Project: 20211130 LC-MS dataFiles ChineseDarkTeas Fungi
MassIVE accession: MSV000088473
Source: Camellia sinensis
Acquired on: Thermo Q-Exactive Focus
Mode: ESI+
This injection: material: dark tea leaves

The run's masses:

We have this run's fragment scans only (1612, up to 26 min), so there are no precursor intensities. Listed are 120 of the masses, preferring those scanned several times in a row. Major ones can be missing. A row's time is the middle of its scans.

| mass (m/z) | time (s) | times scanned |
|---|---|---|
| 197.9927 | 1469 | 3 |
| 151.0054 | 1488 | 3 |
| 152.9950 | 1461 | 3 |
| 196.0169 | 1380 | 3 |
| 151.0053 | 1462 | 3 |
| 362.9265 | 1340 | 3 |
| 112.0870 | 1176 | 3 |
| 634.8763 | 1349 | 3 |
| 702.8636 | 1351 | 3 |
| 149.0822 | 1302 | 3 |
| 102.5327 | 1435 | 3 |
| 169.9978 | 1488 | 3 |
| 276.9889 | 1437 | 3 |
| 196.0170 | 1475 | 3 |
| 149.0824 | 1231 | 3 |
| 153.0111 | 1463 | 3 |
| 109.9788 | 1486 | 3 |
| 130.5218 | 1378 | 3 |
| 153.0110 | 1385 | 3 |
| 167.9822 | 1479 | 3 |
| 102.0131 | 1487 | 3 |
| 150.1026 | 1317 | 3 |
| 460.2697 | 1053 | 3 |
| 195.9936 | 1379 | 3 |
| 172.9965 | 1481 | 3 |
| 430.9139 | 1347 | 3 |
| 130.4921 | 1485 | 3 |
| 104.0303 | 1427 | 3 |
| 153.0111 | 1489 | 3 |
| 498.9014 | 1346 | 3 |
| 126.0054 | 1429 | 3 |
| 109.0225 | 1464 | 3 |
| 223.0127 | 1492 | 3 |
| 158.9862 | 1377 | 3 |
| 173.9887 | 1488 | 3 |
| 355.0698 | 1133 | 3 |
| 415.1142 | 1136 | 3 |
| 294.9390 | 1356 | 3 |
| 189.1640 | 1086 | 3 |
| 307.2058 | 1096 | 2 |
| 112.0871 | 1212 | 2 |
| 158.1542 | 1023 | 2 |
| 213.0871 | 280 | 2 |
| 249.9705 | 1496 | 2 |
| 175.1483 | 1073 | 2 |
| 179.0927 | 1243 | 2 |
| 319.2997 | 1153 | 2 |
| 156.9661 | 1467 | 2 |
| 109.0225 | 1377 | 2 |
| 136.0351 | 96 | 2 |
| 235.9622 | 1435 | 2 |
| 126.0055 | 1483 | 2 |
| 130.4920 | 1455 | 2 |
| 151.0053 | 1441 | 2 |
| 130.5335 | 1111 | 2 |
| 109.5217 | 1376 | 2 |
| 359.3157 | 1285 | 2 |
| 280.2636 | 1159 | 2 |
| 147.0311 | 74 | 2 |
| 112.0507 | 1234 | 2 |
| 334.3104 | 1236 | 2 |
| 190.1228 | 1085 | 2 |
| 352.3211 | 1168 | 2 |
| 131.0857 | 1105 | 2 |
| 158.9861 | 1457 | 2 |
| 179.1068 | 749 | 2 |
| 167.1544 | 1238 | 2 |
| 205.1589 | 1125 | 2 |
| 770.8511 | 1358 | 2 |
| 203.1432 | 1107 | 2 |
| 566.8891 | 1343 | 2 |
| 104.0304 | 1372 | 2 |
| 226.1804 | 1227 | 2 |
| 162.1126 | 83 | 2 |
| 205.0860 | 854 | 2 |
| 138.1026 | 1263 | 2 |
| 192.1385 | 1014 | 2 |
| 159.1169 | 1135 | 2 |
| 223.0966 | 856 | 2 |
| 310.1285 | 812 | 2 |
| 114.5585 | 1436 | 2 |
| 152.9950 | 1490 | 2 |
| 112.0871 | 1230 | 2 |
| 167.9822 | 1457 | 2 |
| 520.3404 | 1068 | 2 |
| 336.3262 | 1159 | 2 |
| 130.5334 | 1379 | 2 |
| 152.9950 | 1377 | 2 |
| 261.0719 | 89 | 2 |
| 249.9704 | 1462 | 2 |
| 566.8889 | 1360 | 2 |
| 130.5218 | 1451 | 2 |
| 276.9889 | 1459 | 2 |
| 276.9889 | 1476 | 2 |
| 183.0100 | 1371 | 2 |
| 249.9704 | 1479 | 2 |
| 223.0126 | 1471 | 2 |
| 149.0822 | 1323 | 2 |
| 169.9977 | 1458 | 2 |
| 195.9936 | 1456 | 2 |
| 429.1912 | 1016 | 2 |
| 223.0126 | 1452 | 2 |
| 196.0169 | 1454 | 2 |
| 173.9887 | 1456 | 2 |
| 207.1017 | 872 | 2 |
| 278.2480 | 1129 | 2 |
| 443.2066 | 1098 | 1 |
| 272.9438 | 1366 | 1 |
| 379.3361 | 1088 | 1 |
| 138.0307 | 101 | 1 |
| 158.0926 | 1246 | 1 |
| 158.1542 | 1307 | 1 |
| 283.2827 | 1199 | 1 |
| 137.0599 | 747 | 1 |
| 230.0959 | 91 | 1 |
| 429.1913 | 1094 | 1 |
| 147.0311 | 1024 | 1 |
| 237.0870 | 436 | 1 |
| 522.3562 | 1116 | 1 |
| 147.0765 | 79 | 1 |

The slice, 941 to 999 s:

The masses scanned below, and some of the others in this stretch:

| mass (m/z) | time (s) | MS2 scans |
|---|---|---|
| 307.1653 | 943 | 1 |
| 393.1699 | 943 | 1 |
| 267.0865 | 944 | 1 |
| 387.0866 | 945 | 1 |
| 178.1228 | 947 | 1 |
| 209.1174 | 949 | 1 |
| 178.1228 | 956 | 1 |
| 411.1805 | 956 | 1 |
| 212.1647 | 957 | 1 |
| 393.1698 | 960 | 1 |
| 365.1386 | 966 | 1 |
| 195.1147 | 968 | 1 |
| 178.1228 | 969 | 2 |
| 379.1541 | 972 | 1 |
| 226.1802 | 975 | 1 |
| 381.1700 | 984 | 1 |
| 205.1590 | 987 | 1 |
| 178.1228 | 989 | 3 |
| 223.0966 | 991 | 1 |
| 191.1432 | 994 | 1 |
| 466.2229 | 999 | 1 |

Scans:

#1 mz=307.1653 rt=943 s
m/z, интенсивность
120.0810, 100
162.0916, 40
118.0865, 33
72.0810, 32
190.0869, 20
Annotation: Ion C16H23N2O4+, likely [M+H]+ of C16H22N2O4; structure open. Estimated probability 1.00.
Peak assignments: m/z 190.0869 C11H12NO2+; m/z 162.0916 C10H12NO+; m/z 120.0810 C8H10N+; m/z 118.0865 C5H12NO2+; m/z 72.0810 C4H10N+

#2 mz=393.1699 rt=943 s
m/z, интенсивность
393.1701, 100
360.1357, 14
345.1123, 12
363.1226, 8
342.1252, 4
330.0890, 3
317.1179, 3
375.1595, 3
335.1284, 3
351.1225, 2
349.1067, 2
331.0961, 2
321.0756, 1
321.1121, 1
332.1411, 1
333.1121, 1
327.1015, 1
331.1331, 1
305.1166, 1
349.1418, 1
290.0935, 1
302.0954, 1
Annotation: Composition C24H25O5+; not identified further. Estimated probability 0.98.
Peak assignments: m/z 393.1701 precursor; m/z 375.1595 C24H23O4+ (loss of H2O); m/z 363.1226 C22H19O5+ (loss of C2H6); m/z 360.1357 C23H20O4+•; m/z 351.1225 C21H19O5+ (loss of C3H6); m/z 345.1123 C22H17O4+; m/z 342.1252 C23H18O3+•; m/z 335.1284 C21H19O4+ (loss of C3H6O); m/z 333.1121 C21H17O4+ (loss of C3H8O); m/z 331.1331 C22H19O3+ (loss of C2H6O2); m/z 327.1015 C22H15O3+; m/z 321.1121 C20H17O4+ (loss of C4H8O); m/z 321.0756 C19H13O5+ (loss of C5H12); m/z 317.1179 C21H17O3+ (loss of C3H8O2)

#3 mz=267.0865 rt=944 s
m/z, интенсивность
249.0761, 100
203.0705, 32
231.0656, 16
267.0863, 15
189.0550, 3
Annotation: Ion C13H15O6+, likely [M+H]+ of C13H14O6; structure open. Estimated probability 0.96.
Peak assignments: m/z 267.0863 precursor; m/z 249.0761 C13H13O5+ (loss of H2O); m/z 231.0656 C13H11O4+ (loss of 2 H2O); m/z 203.0705 C12H11O3+ (loss of CH2O2 + H2O)

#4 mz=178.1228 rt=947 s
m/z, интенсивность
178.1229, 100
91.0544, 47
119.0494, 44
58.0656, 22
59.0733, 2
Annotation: Composition C11H16NO+; not identified further. Estimated probability 1.00.
Chance of each structure for C11H16NO [M]+: (3-formylphenyl)methyl-trimethylazanium, C[N+](C)(C)Cc1cccc(C=O)c1, p=0.34; (2-formylphenyl)methyl-trimethylazanium, C[N+](C)(C)Cc1ccccc1C=O, p=0.27; trimethyl(phenacyl)azanium, C[N+](C)(C)CC(=O)c1ccccc1, p=0.16; (4-formylphenyl)methyl-trimethylazanium, C[N+](C)(C)Cc1ccc(C=O)cc1, p=0.04; other, p=0.19
Peak assignments: m/z 178.1229 precursor; m/z 119.0494 C8H7O+ (loss of C3H9N); m/z 91.0544 C7H7+ (loss of C4H9NO); m/z 58.0656 C3H8N+

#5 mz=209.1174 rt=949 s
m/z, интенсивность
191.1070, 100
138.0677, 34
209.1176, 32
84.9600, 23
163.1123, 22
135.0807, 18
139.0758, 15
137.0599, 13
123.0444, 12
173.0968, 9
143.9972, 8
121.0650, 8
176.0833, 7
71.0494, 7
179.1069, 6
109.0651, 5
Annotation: Ion C12H17O3+, likely [M+H]+ of C12H16O3; structure open. Estimated probability 0.92.
Peak assignments: m/z 209.1176 precursor; m/z 191.1070 C12H15O2+ (loss of H2O); m/z 179.1069 C11H15O2+ (loss of CH2O); m/z 173.0968 C12H13O+ (loss of 2 H2O); m/z 163.1123 C11H15O+ (loss of CH2O2); m/z 139.0758 C8H11O2+ (loss of C4H6O); m/z 138.0677 C8H10O2+•; m/z 137.0599 C8H9O2+ (loss of C4H8O); m/z 135.0807 C9H11O+ (loss of C3H6O2); m/z 123.0444 C7H7O2+ (loss of C5H10O); m/z 121.0650 C8H9O+ (loss of C4H8O2); m/z 109.0651 C7H9O+; m/z 71.0494 C4H7O+

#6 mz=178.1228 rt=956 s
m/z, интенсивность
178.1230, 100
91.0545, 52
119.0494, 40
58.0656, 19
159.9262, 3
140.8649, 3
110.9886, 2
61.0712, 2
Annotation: Composition C11H16NO+; not identified further. Estimated probability 1.00.
Chance of each structure for C11H16NO [M]+: (3-formylphenyl)methyl-trimethylazanium, C[N+](C)(C)Cc1cccc(C=O)c1, p=0.34; (2-formylphenyl)methyl-trimethylazanium, C[N+](C)(C)Cc1ccccc1C=O, p=0.27; trimethyl(phenacyl)azanium, C[N+](C)(C)CC(=O)c1ccccc1, p=0.16; (4-formylphenyl)methyl-trimethylazanium, C[N+](C)(C)Cc1ccc(C=O)cc1, p=0.04; other, p=0.19
Peak assignments: m/z 178.1230 precursor; m/z 119.0494 C8H7O+ (loss of C3H9N); m/z 91.0545 C7H7+ (loss of C4H9NO); m/z 58.0656 C3H8N+

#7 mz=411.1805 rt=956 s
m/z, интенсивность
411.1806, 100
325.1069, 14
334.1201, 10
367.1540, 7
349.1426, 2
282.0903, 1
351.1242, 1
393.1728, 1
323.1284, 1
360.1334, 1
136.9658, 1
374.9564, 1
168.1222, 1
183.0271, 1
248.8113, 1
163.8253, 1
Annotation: Ion C24H27O6+, likely [M+H]+ of C24H26O6; structure open. Estimated probability 0.71.
Peak assignments: m/z 411.1806 precursor; m/z 367.1540 C22H23O5+ (loss of C2H4O); m/z 351.1242 C21H19O5+ (loss of C3H8O); m/z 334.1201 C21H18O4+•; m/z 325.1069 C19H17O5+ (loss of C5H10O); m/z 323.1284 C20H19O4+ (loss of C4H8O2)

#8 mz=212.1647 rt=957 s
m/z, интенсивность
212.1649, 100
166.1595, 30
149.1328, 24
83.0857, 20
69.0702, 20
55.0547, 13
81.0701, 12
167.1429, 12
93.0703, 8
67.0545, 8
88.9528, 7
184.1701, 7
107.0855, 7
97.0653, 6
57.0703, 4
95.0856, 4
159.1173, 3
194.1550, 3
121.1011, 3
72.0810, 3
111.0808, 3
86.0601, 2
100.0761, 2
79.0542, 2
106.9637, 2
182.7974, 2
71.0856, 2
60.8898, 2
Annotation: Composition C12H22NO2+; not identified further. Estimated probability 1.00.
Peak assignments: m/z 212.1649 precursor; m/z 194.1550 C12H20NO+ (loss of H2O); m/z 184.1701 C11H22NO+ (loss of CO); m/z 167.1429 C11H19O+ (loss of CH3NO); m/z 166.1595 C11H20N+ (loss of CH2O2); m/z 159.1173 C12H15+ (loss of 2 H2O + NH3); m/z 149.1328 C11H17+ (loss of CH5NO2); m/z 121.1011 C9H13+ (loss of C3H9NO2); m/z 111.0808 C7H11O+; m/z 107.0855 C8H11+; m/z 100.0761 C5H10NO+; m/z 97.0653 C6H9O+; m/z 95.0856 C7H11+; m/z 93.0703 C7H9+; m/z 86.0601 C4H8NO+; m/z 83.0857 C6H11+; m/z 81.0701 C6H9+; m/z 79.0542 C6H7+; m/z 72.0810 C4H10N+; m/z 71.0856 C5H11+; m/z 69.0702 C5H9+; m/z 67.0545 C5H7+; m/z 57.0703 C4H9+; m/z 55.0547 C4H7+

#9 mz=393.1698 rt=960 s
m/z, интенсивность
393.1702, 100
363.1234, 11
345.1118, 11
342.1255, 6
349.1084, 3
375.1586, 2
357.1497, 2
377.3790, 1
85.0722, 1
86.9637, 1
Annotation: Composition C24H25O5+; not identified further. Estimated probability 0.98.
Chance of each structure for C24H24O5 [M+H]+: Cc1c2c3c(c4c(=O)c(C)c5c(c4oc3cc1=O)=COC(C)C5C)OC(C)C2C, p=0.23; Penicitrinone H, Cc1oc2c3oc4c(C)c(O)c(C)c5c4c(c-3c(=O)c(C)c2c1C)OC(C)C5C, p=0.05; other, p=0.72
Peak assignments: m/z 393.1702 precursor; m/z 363.1234 C22H19O5+ (loss of C2H6); m/z 357.1497 C24H21O3+ (loss of 2 H2O); m/z 349.1084 C21H17O5+ (loss of C3H8); m/z 342.1255 C23H18O3+•

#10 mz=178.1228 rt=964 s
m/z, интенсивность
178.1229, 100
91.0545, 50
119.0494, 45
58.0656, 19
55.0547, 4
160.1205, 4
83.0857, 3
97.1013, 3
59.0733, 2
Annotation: Composition C11H16NO+; not identified further. Estimated probability 1.00.
Chance of each structure for C11H16NO [M]+: (3-formylphenyl)methyl-trimethylazanium, C[N+](C)(C)Cc1cccc(C=O)c1, p=0.34; (2-formylphenyl)methyl-trimethylazanium, C[N+](C)(C)Cc1ccccc1C=O, p=0.27; trimethyl(phenacyl)azanium, C[N+](C)(C)CC(=O)c1ccccc1, p=0.16; (4-formylphenyl)methyl-trimethylazanium, C[N+](C)(C)Cc1ccc(C=O)cc1, p=0.04; other, p=0.19
Peak assignments: m/z 178.1229 precursor; m/z 119.0494 C8H7O+ (loss of C3H9N); m/z 97.1013 C7H13+ (loss of C4H3NO); m/z 91.0545 C7H7+ (loss of C4H9NO); m/z 83.0857 C6H11+ (loss of C5H5NO); m/z 58.0656 C3H8N+; m/z 55.0547 C4H7+

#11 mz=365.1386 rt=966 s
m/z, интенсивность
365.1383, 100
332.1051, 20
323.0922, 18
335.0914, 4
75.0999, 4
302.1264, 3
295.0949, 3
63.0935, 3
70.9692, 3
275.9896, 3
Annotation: Tentative composition C22H21O5+. Estimated probability 0.68.
Chance of each structure: C=C(C)C(=O)Cc1ccc2c(=O)cc(-c3ccccc3OC)oc2c1OC as [M+H]+, p=0.12; C=C(C)C(=O)Cc1ccc2c(=O)cc(-c3ccc(OC)cc3)oc2c1OC as [M+H]+, p=0.04; COc1ccc(C(=O)COc2ccc3oc(C)c(C(=O)OC(C)C)c3c2)cc1 as [M+H-H2O]+, p=0.03; other, p=0.81
Peak assignments: m/z 365.1383 precursor; m/z 335.0914 C20H15O5+ (loss of C2H6); m/z 332.1051 C21H16O4+•; m/z 323.0922 C19H15O5+ (loss of C3H6)

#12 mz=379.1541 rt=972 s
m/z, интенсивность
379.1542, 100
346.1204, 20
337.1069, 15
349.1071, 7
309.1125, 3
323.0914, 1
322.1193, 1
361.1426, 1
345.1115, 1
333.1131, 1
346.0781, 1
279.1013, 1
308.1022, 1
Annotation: Tentative formulas, best first: C15H27N2O7S+, score 0.27. Neutral losses: C3H6 to 337.1069.

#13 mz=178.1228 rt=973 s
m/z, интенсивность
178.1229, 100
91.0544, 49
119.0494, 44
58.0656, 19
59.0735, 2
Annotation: Composition C11H16NO+; not identified further. Estimated probability 1.00.
Chance of each structure for C11H16NO [M]+: (3-formylphenyl)methyl-trimethylazanium, C[N+](C)(C)Cc1cccc(C=O)c1, p=0.34; (2-formylphenyl)methyl-trimethylazanium, C[N+](C)(C)Cc1ccccc1C=O, p=0.27; trimethyl(phenacyl)azanium, C[N+](C)(C)CC(=O)c1ccccc1, p=0.16; (4-formylphenyl)methyl-trimethylazanium, C[N+](C)(C)Cc1ccc(C=O)cc1, p=0.04; other, p=0.19
Peak assignments: m/z 178.1229 precursor; m/z 119.0494 C8H7O+ (loss of C3H9N); m/z 91.0544 C7H7+ (loss of C4H9NO); m/z 58.0656 C3H8N+

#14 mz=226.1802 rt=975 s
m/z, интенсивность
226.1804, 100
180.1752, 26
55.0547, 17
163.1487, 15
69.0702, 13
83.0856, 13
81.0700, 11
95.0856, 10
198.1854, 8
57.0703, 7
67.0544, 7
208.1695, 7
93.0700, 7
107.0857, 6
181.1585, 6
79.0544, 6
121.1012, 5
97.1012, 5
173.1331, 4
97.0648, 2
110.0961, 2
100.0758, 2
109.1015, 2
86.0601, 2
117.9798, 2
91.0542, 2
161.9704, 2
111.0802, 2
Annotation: Composition C13H24NO2+; not identified further. Estimated probability 1.00.
Peak assignments: m/z 226.1804 precursor; m/z 208.1695 C13H22NO+ (loss of H2O); m/z 198.1854 C12H24NO+ (loss of CO); m/z 181.1585 C12H21O+ (loss of CH3NO); m/z 180.1752 C12H22N+ (loss of CH2O2); m/z 173.1331 C13H17+ (loss of 2 H2O + NH3); m/z 163.1487 C12H19+ (loss of CH5NO2); m/z 121.1012 C9H13+; m/z 111.0802 C7H11O+; m/z 110.0961 C7H12N+; m/z 109.1015 C8H13+; m/z 107.0857 C8H11+; m/z 100.0758 C5H10NO+; m/z 97.1012 C7H13+; m/z 97.0648 C6H9O+; m/z 95.0856 C7H11+; m/z 93.0700 C7H9+; m/z 91.0542 C7H7+; m/z 86.0601 C4H8NO+; m/z 83.0856 C6H11+; m/z 81.0700 C6H9+; m/z 79.0544 C6H7+; m/z 69.0702 C5H9+; m/z 67.0544 C5H7+; m/z 57.0703 C4H9+; m/z 55.0547 C4H7+

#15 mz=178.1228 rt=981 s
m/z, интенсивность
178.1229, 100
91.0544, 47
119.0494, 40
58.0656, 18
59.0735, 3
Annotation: Composition C11H16NO+; not identified further. Estimated probability 1.00.
Chance of each structure for C11H16NO [M]+: (3-formylphenyl)methyl-trimethylazanium, C[N+](C)(C)Cc1cccc(C=O)c1, p=0.34; (2-formylphenyl)methyl-trimethylazanium, C[N+](C)(C)Cc1ccccc1C=O, p=0.27; trimethyl(phenacyl)azanium, C[N+](C)(C)CC(=O)c1ccccc1, p=0.16; (4-formylphenyl)methyl-trimethylazanium, C[N+](C)(C)Cc1ccc(C=O)cc1, p=0.04; other, p=0.19
Peak assignments: m/z 178.1229 precursor; m/z 119.0494 C8H7O+ (loss of C3H9N); m/z 91.0544 C7H7+ (loss of C4H9NO); m/z 58.0656 C3H8N+

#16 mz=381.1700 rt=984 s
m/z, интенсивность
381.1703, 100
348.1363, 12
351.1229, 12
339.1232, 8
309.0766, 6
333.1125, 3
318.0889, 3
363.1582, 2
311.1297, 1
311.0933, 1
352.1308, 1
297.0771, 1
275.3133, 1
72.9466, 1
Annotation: Composition C23H25O5+; not identified further. Estimated probability 0.99.
Peak assignments: m/z 381.1703 precursor; m/z 351.1229 C21H19O5+ (loss of C2H6); m/z 348.1363 C22H20O4+•; m/z 339.1232 C20H19O5+ (loss of C3H6); m/z 333.1125 C21H17O4+; m/z 309.0766 C18H13O5+ (loss of C5H12); m/z 297.0771 C17H13O5+ (loss of C6H12)

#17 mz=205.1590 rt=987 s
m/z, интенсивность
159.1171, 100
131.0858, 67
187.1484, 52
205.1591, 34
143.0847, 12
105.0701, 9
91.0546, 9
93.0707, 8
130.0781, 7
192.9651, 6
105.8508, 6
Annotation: Composition C14H21O+; not identified further. Estimated probability 1.00.
Peak assignments: m/z 205.1591 precursor; m/z 187.1484 C14H19+ (loss of H2O); m/z 159.1171 C12H15+ (loss of C2H6O); m/z 131.0858 C10H11+ (loss of C4H10O); m/z 105.0701 C8H9+; m/z 93.0707 C7H9+; m/z 91.0546 C7H7+

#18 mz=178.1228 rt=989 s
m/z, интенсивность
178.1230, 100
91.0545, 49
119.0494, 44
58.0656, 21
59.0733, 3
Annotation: Composition C11H16NO+; not identified further. Estimated probability 1.00.
Chance of each structure for C11H16NO [M]+: (3-formylphenyl)methyl-trimethylazanium, C[N+](C)(C)Cc1cccc(C=O)c1, p=0.34; (2-formylphenyl)methyl-trimethylazanium, C[N+](C)(C)Cc1ccccc1C=O, p=0.27; trimethyl(phenacyl)azanium, C[N+](C)(C)CC(=O)c1ccccc1, p=0.16; (4-formylphenyl)methyl-trimethylazanium, C[N+](C)(C)Cc1ccc(C=O)cc1, p=0.04; other, p=0.19
Peak assignments: m/z 178.1230 precursor; m/z 119.0494 C8H7O+ (loss of C3H9N); m/z 91.0545 C7H7+ (loss of C4H9NO); m/z 58.0656 C3H8N+

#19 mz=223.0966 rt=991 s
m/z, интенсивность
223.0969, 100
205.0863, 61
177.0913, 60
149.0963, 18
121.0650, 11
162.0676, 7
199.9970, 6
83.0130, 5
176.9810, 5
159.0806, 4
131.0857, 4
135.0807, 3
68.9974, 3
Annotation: Ion C12H15O4+, likely [M+H]+ of C12H14O4; structure open. Estimated probability 0.95.
Peak assignments: m/z 223.0969 precursor; m/z 205.0863 C12H13O3+ (loss of H2O); m/z 177.0913 C11H13O2+ (loss of CH2O2); m/z 162.0676 C10H10O2+•; m/z 159.0806 C11H11O+ (loss of CH2O2 + H2O); m/z 149.0963 C10H13O+ (loss of C2H2O3); m/z 135.0807 C9H11O+ (loss of C3H4O3); m/z 131.0857 C10H11+ (loss of C2H4O4); m/z 121.0650 C8H9O+; m/z 83.0130 C4H3O2+; m/z 68.9974 C3HO2+

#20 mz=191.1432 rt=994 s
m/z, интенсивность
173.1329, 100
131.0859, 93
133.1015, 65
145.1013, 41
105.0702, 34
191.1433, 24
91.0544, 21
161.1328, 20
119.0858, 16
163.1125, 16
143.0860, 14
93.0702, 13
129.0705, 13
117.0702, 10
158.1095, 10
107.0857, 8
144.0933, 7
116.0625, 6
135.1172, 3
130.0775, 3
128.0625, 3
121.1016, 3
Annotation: Composition C13H19O+; not identified further. Estimated probability 1.00.
Peak assignments: m/z 191.1433 precursor; m/z 173.1329 C13H17+ (loss of H2O); m/z 163.1125 C11H15O+ (loss of C2H4); m/z 161.1328 C12H17+ (loss of CH2O); m/z 158.1095 C12H14+•; m/z 145.1013 C11H13+ (loss of C2H6O); m/z 143.0860 C11H11+; m/z 133.1015 C10H13+ (loss of C3H6O); m/z 131.0859 C10H11+ (loss of C3H8O); m/z 129.0705 C10H9+; m/z 119.0858 C9H11+ (loss of C4H8O); m/z 117.0702 C9H9+ (loss of C4H10O); m/z 107.0857 C8H11+ (loss of C5H8O); m/z 105.0702 C8H9+ (loss of C5H10O); m/z 93.0702 C7H9+ (loss of C6H10O); m/z 91.0544 C7H7+

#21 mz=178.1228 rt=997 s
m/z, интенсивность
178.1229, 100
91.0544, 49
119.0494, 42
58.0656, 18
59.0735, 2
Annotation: Composition C11H16NO+; not identified further. Estimated probability 1.00.
Chance of each structure for C11H16NO [M]+: (3-formylphenyl)methyl-trimethylazanium, C[N+](C)(C)Cc1cccc(C=O)c1, p=0.34; (2-formylphenyl)methyl-trimethylazanium, C[N+](C)(C)Cc1ccccc1C=O, p=0.27; trimethyl(phenacyl)azanium, C[N+](C)(C)CC(=O)c1ccccc1, p=0.16; (4-formylphenyl)methyl-trimethylazanium, C[N+](C)(C)Cc1ccc(C=O)cc1, p=0.04; other, p=0.19
Peak assignments: m/z 178.1229 precursor; m/z 119.0494 C8H7O+ (loss of C3H9N); m/z 91.0544 C7H7+ (loss of C4H9NO); m/z 58.0656 C3H8N+

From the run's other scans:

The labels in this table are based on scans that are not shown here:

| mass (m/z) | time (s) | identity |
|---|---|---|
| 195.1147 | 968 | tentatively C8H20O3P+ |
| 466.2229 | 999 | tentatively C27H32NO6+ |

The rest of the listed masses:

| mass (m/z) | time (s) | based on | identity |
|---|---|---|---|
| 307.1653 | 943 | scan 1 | probably C16H22N2O4 [M+H]+ |
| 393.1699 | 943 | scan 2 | C24H25O5+ |
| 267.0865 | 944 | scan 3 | probably C13H14O6 [M+H]+ |
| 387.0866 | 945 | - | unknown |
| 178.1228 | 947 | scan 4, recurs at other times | C11H16NO+ (perhaps background, or a peak's tail) |
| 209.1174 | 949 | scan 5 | probably C12H16O3 [M+H]+ |
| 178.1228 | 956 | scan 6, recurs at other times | C11H16NO+ (perhaps background, or a peak's tail) |
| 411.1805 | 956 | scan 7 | probably C24H26O6 [M+H]+ |
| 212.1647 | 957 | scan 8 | C12H22NO2+ |
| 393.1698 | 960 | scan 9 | C24H25O5+ |
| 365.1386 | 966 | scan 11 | tentatively C22H21O5+ |
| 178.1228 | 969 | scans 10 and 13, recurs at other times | C11H16NO+ (perhaps background, or a peak's tail) |
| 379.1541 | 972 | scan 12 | unknown |
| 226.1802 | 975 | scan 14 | C13H24NO2+ |
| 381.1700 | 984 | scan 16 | C23H25O5+ |
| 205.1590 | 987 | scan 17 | C14H21O+ |
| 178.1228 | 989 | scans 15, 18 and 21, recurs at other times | C11H16NO+ (perhaps background, or a peak's tail) |
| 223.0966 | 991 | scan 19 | probably C12H14O4 [M+H]+ |
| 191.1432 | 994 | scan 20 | C13H19O+ |